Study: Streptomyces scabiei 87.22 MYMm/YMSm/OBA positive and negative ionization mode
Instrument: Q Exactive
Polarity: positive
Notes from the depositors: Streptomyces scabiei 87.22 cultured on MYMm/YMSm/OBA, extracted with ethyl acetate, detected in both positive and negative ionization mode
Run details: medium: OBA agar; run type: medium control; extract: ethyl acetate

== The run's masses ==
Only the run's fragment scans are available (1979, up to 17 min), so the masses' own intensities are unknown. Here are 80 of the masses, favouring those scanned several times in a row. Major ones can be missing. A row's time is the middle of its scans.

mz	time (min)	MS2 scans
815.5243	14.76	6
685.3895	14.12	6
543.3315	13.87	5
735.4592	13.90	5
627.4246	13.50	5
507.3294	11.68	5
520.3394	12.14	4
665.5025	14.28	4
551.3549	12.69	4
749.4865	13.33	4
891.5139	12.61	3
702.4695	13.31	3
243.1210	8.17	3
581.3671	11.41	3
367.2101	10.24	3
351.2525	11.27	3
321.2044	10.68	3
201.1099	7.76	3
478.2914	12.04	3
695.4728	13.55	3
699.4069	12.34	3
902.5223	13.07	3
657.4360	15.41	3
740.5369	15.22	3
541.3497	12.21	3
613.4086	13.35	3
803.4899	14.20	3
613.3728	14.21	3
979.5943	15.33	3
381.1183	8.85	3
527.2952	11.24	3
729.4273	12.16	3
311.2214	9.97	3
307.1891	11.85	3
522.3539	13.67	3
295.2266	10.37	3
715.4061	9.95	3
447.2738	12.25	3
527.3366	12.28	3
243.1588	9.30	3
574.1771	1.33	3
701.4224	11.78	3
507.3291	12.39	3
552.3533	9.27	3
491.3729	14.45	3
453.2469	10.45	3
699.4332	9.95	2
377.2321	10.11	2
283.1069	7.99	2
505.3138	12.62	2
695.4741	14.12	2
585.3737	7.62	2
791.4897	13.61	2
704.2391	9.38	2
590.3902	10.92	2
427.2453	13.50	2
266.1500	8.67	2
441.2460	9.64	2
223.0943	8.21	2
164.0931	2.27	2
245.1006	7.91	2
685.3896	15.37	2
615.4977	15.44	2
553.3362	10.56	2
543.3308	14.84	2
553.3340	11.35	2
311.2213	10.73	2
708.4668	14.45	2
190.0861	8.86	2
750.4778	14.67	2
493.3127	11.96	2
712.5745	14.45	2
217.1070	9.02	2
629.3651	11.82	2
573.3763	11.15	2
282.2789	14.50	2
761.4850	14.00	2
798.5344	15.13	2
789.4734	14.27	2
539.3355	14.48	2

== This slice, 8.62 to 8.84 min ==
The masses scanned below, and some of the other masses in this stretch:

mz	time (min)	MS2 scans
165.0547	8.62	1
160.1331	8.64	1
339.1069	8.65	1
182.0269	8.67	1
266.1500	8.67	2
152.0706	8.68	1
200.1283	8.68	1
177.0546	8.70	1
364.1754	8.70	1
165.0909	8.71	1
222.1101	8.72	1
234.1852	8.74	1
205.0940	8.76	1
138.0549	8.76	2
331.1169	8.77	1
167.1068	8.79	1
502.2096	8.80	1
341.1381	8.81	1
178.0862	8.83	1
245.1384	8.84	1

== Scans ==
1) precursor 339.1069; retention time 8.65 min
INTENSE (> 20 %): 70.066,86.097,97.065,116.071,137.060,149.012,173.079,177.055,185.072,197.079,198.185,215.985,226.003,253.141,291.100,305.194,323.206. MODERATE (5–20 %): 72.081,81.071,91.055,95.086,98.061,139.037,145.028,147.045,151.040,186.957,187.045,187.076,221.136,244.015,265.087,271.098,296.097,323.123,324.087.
Neutral losses: C6H10O5 to 177.055. Small ions: 116.071 C5H10NO2+, 97.065 C6H9O+, 86.097 C5H12N+. Commonly read as 86.097 (leucine or isoleucine immonium), though other structures fit. Formula: undetermined. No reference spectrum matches.

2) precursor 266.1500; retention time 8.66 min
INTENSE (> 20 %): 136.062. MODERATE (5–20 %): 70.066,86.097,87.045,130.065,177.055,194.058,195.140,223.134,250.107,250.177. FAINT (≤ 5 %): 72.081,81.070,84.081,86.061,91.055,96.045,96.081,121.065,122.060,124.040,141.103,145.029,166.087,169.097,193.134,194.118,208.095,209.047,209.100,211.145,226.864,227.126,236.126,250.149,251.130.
Small ions: 130.065 C9H8N+, 87.045 C4H7O2+, 86.097 C5H12N+. Formula: undetermined. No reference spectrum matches.

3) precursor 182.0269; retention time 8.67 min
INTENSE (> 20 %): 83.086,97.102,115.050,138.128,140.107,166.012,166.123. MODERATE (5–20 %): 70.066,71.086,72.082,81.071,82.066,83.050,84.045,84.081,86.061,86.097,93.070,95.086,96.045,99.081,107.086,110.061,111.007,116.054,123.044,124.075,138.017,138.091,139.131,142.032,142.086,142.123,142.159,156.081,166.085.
Small ions: 123.044 C7H7O2+, 110.061 C6H8NO+, 96.045 C5H6NO+, 84.045 C4H6NO+, 83.050 C5H7O+. Formula: undetermined. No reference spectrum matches.

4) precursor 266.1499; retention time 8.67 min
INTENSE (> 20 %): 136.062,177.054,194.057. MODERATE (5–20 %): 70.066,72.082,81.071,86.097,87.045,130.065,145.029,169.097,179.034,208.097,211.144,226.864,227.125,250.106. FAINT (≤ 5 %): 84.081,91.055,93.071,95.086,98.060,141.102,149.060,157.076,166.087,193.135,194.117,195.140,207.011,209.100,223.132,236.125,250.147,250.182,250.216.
Small ions: 169.097 C8H13N2O2+, 130.065 C9H8N+, 86.097 C5H12N+. Formula: undetermined. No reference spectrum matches.

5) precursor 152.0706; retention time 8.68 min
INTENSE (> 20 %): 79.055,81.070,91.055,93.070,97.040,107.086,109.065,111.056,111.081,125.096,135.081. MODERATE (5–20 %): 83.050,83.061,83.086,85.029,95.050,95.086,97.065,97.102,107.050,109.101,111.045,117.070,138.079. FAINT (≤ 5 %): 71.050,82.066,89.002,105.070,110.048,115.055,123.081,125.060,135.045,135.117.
Composition C8H10NO2+; not identified further. Some main peaks are unassigned, so the spectrum may be mixed.

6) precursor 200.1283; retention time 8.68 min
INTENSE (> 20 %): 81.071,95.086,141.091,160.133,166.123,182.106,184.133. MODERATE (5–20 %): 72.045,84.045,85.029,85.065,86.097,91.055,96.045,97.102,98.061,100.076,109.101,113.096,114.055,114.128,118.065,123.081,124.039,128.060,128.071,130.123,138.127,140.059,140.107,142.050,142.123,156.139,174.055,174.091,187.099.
Composition C10H18NO3+; not identified further. (p = 0.92).
Peak formulas, by exact mass:
- 156.139 C9H18NO+
- 142.123 C8H16NO+
- 142.050 C6H8NO3+
- 141.091 C8H13O2+
- 140.107 C8H14NO+
- 138.127 C9H16N+
- 130.123 C7H16NO+
- 128.071 C6H10NO2+
- 123.081 C8H11O+
- 118.065 C8H8N+
- 114.128 C7H16N+
- 114.055 C5H8NO2+
- 113.096 C7H13O+
- 109.101 C8H13+
- 100.076 C5H10NO+
- 98.061 C5H8NO+
- 97.102 C7H13+
- 96.045 C5H6NO+
- 95.086 C7H11+
- 91.055 C7H7+
- 86.097 C5H12N+
- 85.065 C5H9O+
- 85.029 C4H5O2+
- 84.045 C4H6NO+
- 81.071 C6H9+
- 72.045 C3H6NO+

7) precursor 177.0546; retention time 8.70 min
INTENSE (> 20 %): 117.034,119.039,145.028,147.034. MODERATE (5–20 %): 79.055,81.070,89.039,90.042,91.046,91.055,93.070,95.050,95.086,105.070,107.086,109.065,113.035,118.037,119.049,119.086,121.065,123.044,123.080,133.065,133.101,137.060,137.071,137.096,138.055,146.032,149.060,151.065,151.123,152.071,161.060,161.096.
Ion C10H9O3+, likely [M+H]+ of C10H8O3; structure open. Some main peaks are unassigned, so the spectrum may be mixed.

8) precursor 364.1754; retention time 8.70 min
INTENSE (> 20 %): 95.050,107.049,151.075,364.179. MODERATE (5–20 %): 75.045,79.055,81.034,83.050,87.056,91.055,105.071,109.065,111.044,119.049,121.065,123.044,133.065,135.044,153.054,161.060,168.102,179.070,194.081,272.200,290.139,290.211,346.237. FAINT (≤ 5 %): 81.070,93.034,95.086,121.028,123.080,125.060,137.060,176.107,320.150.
Ion formula probably C19H26NO6+. (p = 0.78).
Peak formulas, by exact mass:
- 364.179 C19H26NO6+ (precursor)
- 320.150 C17H22NO5+
- 290.139 C16H20NO4+
- 194.081 C10H12NO3+
- 179.070 C10H11O3+
- 176.107 C11H14NO+
- 168.102 C9H14NO2+
- 161.060 C10H9O2+
- 153.054 C8H9O3+
- 151.075 C9H11O2+
- 137.060 C8H9O2+
- 135.044 C8H7O2+
- 133.065 C9H9O+
- 125.060 C7H9O2+
- 123.080 C8H11O+
- 123.044 C7H7O2+
- 121.065 C8H9O+
- 121.028 C7H5O2+
- 119.049 C8H7O+
- 111.044 C6H7O2+
- 109.065 C7H9O+
- 107.049 C7H7O+
- 105.071 C8H9+
- 95.086 C7H11+
- 95.050 C6H7O+
- 91.055 C7H7+
- 83.050 C5H7O+
- 81.070 C6H9+
- 81.034 C5H5O+
- 79.055 C6H7+
- 75.045 C3H7O2+

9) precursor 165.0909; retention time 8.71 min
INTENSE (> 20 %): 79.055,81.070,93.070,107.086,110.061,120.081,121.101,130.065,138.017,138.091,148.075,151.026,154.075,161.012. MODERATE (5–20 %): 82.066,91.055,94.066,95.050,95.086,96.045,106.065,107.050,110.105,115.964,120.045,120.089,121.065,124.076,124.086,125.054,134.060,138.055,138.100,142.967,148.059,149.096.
Neutral losses: CO2 to 121.101. Small ions: 149.096 C10H13O+, 134.060 C8H8NO+, 124.076 C7H10NO+, 121.101 C9H13+, 121.065 C8H9O+, 120.081 C8H10N+, 110.061 C6H8NO+, 107.086 C8H11+, 107.050 C7H7O+, 106.065 C7H8N+, 96.045 C5H6NO+, 95.086 C7H11+, 95.050 C6H7O+, 94.066 C6H8N+, 93.070 C7H9+, 91.055 C7H7+, 81.070 C6H9+, 79.055 C6H7+. Commonly read as 120.081 (phenylalanine immonium), though other structures fit. Formula: undetermined. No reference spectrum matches.

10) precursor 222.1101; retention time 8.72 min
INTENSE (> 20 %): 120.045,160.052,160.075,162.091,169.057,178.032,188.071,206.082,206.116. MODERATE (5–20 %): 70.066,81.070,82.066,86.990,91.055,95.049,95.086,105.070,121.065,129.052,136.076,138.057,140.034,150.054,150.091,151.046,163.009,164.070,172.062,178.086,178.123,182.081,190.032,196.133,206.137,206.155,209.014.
Composition C10H17NNaO3+; not identified further. Another ion of the same compound would help confirm this. Some main peaks are unassigned, so the spectrum may be mixed.

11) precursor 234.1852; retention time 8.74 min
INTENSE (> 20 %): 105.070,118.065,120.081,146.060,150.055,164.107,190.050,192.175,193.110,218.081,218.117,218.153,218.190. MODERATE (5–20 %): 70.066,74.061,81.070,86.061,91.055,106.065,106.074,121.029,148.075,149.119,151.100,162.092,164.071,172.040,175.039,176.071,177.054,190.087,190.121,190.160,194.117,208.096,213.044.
Ion C15H24NO+, likely [M+H]+ of C15H23NO; structure open.

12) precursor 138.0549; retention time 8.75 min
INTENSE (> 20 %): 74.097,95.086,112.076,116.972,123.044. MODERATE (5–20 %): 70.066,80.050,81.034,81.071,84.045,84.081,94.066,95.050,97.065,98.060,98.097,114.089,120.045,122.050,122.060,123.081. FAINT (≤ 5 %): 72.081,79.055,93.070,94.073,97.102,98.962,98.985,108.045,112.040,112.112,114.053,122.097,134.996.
Composition C7H8NO2+; not identified further. Some main peaks are unassigned, so the spectrum may be mixed.

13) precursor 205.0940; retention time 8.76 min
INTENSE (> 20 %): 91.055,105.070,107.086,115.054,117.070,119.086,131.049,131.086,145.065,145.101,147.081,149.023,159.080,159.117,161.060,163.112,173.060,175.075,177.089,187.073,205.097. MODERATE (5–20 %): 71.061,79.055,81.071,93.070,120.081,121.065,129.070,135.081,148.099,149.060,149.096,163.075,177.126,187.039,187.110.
Small ions: 135.081 C9H11O+, 131.086 C10H11+, 129.070 C10H9+, 121.065 C8H9O+, 120.081 C8H10N+, 107.086 C8H11+, 105.070 C8H9+, 93.070 C7H9+, 91.055 C7H7+, 81.071 C6H9+, 79.055 C6H7+. Commonly read as 91.055 (benzyl or tropylium), though other structures fit. Formula: undetermined. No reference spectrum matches.

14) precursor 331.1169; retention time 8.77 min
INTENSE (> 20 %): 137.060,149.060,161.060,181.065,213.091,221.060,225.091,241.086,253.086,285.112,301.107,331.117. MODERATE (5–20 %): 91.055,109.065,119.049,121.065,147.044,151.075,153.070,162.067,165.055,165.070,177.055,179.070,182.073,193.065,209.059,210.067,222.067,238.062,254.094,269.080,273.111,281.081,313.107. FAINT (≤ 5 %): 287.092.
Ion C18H19O6+, likely [M+H]+ of C18H18O6; structure open. (p = 0.96).
Peak formulas, by exact mass:
- 331.117 C18H19O6+ (precursor)
- 313.107 C18H17O5+
- 301.107 C17H17O5+
- 287.092 C16H15O5+
- 285.112 C17H17O4+
- 281.081 C17H13O4+
- 253.086 C16H13O3+
- 241.086 C15H13O3+
- 225.091 C15H13O2+
- 221.060 C15H9O2+
- 213.091 C14H13O2+
- 210.067 C14H10O2+•
- 209.059 C14H9O2+
- 193.065 C14H9O+
- 181.065 C13H9O+
- 179.070 C10H11O3+
- 177.055 C10H9O3+
- 165.070 C13H9+
- 165.055 C9H9O3+
- 161.060 C10H9O2+
- 153.070 C12H9+
- 151.075 C9H11O2+
- 149.060 C9H9O2+
- 147.044 C9H7O2+
- 137.060 C8H9O2+
- 121.065 C8H9O+
- 119.049 C8H7O+
- 109.065 C7H9O+
- 91.055 C7H7+
Ranked candidates for C18H18O6 [M+H]+:
- 0.18 Ficusal, COc1cc(C2Oc3c(OC)cc(C=O)cc3C2CO)ccc1O
- 0.05 COc1cc(O)cc(C2Oc3c(OC)cc(C=O)cc3C2CO)c1
- 0.05 3,4-bis(4-hydroxy-3-methoxyphenyl)oxolan-2-one, COc1cc(C2COC(=O)C2c2ccc(O)c(OC)c2)ccc1O
- 0.72 other

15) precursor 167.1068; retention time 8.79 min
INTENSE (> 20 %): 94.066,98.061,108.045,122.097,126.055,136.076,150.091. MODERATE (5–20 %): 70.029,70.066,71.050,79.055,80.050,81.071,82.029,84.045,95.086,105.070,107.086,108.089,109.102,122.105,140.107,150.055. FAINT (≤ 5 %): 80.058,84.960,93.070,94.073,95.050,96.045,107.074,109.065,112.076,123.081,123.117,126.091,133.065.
Ion C10H15O2+, likely [M+H]+ of C10H14O2; structure open. Some main peaks are unassigned, so the spectrum may be mixed.

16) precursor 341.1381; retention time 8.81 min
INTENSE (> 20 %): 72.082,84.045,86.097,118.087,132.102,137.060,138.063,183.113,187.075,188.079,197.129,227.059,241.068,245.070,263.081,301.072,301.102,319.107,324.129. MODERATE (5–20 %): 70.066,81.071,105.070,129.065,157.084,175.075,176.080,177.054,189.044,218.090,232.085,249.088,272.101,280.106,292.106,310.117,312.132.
Small ions: 132.102 C6H14NO2+, 118.087 C5H12NO2+, 105.070 C8H9+, 86.097 C5H12N+. Commonly read as 86.097 (leucine or isoleucine immonium), though other structures fit. Formula: undetermined. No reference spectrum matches.

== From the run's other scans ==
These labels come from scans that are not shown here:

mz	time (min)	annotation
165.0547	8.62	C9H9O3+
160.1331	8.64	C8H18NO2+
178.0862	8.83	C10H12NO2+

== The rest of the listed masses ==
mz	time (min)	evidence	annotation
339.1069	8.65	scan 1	unknown
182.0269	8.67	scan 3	unknown
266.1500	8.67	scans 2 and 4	unknown
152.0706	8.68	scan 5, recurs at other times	probably C8H10NO2+ (the spectrum may be mixed) (perhaps background, or a peak's tail)
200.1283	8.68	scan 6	C10H18NO3+
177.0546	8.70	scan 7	probably C10H8O3 [M+H]+ (the spectrum may be mixed)
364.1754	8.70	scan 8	tentatively C19H26NO6+
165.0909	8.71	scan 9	unknown
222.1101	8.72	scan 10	probably C10H17NNaO3+ (the spectrum may be mixed)
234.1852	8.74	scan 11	probably C15H23NO [M+H]+
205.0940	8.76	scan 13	unknown
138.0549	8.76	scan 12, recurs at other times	probably C7H8NO2+ (the spectrum may be mixed) (perhaps background, or a peak's tail)
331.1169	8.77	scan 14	probably C18H18O6 [M+H]+
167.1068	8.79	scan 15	probably C10H14O2 [M+H]+ (the spectrum may be mixed)
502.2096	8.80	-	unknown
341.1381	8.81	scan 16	unknown
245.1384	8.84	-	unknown